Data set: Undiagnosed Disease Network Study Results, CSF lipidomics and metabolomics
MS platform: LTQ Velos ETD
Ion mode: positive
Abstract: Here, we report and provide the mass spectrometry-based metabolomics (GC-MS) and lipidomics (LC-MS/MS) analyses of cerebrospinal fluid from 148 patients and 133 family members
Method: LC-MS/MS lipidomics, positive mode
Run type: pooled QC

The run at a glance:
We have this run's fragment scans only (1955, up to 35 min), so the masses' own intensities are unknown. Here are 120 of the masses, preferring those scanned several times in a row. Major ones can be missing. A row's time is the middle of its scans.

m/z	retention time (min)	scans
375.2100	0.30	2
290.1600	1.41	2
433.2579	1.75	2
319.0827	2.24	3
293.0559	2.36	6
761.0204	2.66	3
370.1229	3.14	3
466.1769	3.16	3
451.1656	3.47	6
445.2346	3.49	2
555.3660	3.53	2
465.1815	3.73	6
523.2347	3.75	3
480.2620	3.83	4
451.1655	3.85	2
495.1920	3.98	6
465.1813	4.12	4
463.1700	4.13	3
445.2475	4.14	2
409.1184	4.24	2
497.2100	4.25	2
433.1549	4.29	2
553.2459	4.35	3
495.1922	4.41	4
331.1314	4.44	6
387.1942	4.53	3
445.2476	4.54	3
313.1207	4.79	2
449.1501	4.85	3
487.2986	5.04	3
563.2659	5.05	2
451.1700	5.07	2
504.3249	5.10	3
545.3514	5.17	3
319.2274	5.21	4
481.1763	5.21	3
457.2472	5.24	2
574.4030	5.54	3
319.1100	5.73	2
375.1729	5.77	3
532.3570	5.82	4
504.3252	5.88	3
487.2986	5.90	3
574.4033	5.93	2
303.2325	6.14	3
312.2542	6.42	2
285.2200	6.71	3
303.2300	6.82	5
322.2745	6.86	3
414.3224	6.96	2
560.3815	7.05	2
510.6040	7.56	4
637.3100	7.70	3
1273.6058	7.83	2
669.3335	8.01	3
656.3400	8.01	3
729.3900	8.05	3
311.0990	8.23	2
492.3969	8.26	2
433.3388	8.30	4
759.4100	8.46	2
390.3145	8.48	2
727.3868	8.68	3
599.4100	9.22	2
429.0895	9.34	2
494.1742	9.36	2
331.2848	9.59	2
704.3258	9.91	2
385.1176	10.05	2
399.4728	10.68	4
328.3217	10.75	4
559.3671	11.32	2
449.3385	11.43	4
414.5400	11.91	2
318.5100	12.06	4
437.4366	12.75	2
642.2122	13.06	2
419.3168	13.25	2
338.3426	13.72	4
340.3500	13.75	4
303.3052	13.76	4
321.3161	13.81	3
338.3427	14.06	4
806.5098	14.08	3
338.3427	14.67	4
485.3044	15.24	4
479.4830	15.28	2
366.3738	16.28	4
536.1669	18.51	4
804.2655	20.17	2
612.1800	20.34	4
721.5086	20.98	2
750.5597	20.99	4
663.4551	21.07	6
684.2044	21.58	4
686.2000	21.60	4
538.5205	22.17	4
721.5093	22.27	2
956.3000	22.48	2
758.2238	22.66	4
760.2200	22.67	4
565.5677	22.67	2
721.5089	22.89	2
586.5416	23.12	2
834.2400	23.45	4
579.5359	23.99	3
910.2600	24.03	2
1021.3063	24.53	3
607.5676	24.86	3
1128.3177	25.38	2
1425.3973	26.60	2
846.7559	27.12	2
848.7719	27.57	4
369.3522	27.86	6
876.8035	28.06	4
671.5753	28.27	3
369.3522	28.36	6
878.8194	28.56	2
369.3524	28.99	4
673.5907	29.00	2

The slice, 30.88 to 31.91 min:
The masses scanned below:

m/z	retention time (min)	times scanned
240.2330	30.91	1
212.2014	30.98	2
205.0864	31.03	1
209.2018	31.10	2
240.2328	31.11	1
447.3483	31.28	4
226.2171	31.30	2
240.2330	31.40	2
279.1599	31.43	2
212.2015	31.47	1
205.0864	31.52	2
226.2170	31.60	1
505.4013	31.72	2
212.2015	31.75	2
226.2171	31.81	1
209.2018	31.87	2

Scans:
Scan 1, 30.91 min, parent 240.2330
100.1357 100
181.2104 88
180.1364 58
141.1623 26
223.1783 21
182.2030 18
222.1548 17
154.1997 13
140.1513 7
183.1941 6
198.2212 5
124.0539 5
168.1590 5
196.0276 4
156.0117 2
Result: Ion formula probably C15H30NO+. This scan alone may not settle the call.

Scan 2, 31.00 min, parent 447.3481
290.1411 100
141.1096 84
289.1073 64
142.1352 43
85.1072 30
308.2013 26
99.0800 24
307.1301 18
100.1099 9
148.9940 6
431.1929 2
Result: Ion formula probably C28H47O4+. Some main peaks are unassigned, so the spectrum may be mixed.

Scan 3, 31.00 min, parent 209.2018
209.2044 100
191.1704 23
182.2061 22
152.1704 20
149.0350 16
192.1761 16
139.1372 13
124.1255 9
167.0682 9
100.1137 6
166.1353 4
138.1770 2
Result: Reads as siloxane background ion. This scan alone may not settle the call. Estimated probability 0.91.

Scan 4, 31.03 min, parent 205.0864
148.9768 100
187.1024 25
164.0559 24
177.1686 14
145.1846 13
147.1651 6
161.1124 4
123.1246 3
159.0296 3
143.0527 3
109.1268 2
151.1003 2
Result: The ion is C12H13O3+. This scan alone may not settle the call. Some main peaks are unassigned, so the spectrum may be mixed.

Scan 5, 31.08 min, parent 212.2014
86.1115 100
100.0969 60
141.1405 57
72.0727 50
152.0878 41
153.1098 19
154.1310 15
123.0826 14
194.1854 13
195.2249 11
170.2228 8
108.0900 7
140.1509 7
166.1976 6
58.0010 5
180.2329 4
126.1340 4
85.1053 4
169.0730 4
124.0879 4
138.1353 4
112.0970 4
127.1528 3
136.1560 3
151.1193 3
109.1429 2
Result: Ion formula probably C13H26NO+. This scan alone may not settle the call. Some main peaks are unassigned, so the spectrum may be mixed.

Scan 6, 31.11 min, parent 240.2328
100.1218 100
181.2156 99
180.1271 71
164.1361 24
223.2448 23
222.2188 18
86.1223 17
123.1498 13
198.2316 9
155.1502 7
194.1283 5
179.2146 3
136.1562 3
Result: Ion formula probably C15H30NO+. This scan alone may not settle the call.

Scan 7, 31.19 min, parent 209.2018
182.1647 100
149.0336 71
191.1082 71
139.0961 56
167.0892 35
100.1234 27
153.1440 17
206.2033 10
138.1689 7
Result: Reads as siloxane background ion. This scan alone may not settle the call. Estimated probability 0.85.

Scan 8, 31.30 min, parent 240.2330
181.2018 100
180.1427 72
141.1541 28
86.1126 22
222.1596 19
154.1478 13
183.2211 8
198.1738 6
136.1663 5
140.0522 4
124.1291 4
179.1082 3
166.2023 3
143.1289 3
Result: Ion formula probably C15H30NO+. This scan alone may not settle the call.

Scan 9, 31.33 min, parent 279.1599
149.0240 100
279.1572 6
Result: Ion C16H23O4+, likely [M+H]+ of C16H22O4; structure open. Estimated probability 0.78. Likely class: Benzene and substituted derivatives.
Fragment ions: 149.0240 = C8H5O3+ | 279.1572 = C16H23O4+ precursor
Structure candidates for C16H22O4 [M+H]+, most likely first: Dibutyl phthalate, CCCCOC(=O)c1ccccc1C(=O)OCCCC, p=30% | Diisobutyl phthalate, CC(C)COC(=O)c1ccccc1C(=O)OCC(C)C, p=6% | Octyl hydrogen phthalate, CCCCCCCCOC(=O)c1ccccc1C(=O)O, p=6% | something else, p=58%

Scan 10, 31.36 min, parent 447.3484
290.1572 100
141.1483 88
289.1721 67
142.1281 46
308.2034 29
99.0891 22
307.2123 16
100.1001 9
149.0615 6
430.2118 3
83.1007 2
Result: Ion formula probably C28H47O4+. This scan alone may not settle the call. Some main peaks are unassigned, so the spectrum may be mixed.

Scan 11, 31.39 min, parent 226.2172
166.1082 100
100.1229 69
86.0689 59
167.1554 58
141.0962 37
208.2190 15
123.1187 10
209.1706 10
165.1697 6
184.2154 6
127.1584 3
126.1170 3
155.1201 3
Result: Ion formula probably C14H28NO+. This scan alone may not settle the call.

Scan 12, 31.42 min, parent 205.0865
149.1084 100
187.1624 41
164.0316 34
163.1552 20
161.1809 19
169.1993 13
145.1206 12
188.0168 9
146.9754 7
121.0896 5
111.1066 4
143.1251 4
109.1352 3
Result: Ion formula probably C12H13O3+. This scan alone may not settle the call. Some main peaks are unassigned, so the spectrum may be mixed.

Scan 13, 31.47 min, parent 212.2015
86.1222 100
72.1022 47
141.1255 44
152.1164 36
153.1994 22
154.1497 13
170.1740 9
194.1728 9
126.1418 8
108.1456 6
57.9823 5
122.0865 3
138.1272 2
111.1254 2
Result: Ion formula probably C13H26NO+. This scan alone may not settle the call.

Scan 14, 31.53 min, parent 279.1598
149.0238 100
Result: [M+H]+ of C16H22O4; a weak lead is Dibutyl phthalate, CCCCOC(=O)c1ccccc1C(=O)OCCCC or something close to it. Estimated probability 0.53. Likely class: Benzene and substituted derivatives.
Fragment ions: 149.0238 = C8H5O3+

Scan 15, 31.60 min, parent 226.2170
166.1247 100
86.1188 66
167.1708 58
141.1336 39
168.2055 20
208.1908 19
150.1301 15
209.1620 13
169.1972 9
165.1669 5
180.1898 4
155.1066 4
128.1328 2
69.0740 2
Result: Ion formula probably C14H28NO+. This scan alone may not settle the call.

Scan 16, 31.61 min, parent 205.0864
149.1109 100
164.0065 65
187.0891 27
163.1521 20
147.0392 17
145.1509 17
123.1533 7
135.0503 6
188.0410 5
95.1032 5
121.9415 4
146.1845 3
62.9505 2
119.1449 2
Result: Ion formula probably C12H13O3+. This scan alone may not settle the call. Some main peaks are unassigned, so the spectrum may be mixed.

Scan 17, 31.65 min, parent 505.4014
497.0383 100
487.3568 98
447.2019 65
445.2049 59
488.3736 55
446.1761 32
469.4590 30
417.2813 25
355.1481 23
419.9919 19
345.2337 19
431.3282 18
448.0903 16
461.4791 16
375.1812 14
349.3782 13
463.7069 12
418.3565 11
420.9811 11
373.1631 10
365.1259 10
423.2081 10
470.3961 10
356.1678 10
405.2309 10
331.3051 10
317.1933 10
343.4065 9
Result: Ion formula probably C30H53N2O4+. This scan alone may not settle the call.

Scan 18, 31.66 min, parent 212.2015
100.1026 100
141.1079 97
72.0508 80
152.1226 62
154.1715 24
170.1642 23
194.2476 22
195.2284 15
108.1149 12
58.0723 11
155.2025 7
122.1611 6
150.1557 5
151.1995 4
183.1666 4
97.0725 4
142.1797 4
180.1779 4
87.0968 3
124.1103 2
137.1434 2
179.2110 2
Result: Ion formula probably C13H26NO+. This scan alone may not settle the call.

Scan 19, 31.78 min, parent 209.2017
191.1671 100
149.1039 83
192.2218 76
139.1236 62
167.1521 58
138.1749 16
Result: Ion formula probably C13H25N2+.

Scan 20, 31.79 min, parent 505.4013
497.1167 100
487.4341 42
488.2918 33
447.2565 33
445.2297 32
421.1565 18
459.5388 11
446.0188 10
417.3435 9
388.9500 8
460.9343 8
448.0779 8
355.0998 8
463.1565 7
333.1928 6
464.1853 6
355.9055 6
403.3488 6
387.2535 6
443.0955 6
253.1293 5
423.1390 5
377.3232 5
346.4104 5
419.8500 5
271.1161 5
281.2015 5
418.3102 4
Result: Ion formula probably C30H53N2O4+. This scan alone may not settle the call.

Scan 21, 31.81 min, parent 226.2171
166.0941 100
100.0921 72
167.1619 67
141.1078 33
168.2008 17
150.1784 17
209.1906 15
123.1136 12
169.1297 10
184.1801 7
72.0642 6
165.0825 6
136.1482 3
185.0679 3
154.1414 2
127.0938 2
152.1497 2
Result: Ion formula probably C14H28NO+. This scan alone may not settle the call.

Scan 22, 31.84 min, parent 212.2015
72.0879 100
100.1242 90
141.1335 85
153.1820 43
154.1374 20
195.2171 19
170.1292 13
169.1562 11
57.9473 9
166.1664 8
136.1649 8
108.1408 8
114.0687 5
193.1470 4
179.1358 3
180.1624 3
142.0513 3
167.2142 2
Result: Ion formula probably C13H26NO+.

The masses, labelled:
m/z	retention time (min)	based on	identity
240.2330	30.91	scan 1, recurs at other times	tentatively C15H30NO+ (perhaps background, or a peak's tail)
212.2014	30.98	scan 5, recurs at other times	tentatively C13H26NO+ (the spectrum may be mixed) (perhaps background, or a peak's tail)
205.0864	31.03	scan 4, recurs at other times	probably C12H13O3+ (the spectrum may be mixed) (perhaps background, or a peak's tail)
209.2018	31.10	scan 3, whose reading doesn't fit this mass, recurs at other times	no label (perhaps background, or a peak's tail)
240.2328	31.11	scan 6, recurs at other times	tentatively C15H30NO+ (perhaps background, or a peak's tail)
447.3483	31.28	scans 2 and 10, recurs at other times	tentatively C28H47O4+ (the spectrum may be mixed) (perhaps background, or a peak's tail)
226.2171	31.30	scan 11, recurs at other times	tentatively C14H28NO+ (perhaps background, or a peak's tail)
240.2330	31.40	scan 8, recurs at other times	tentatively C15H30NO+ (perhaps background, or a peak's tail)
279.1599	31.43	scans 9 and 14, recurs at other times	tentatively Dibutyl phthalate or an isomer, C16H22O4 [M+H]+, usually a lab contaminant (perhaps background, or a peak's tail)
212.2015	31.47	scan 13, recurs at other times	tentatively C13H26NO+ (perhaps background, or a peak's tail)
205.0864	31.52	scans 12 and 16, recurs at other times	tentatively C12H13O3+ (the spectrum may be mixed) (perhaps background, or a peak's tail)
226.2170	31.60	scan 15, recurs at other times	tentatively C14H28NO+ (perhaps background, or a peak's tail)
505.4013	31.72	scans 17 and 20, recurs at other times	tentatively C30H53N2O4+ (perhaps background, or a peak's tail)
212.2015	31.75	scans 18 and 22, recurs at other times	tentatively C13H26NO+ (perhaps background, or a peak's tail)
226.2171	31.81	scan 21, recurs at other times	tentatively C14H28NO+ (perhaps background, or a peak's tail)
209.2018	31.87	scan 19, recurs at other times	tentatively C13H25N2+ (perhaps background, or a peak's tail)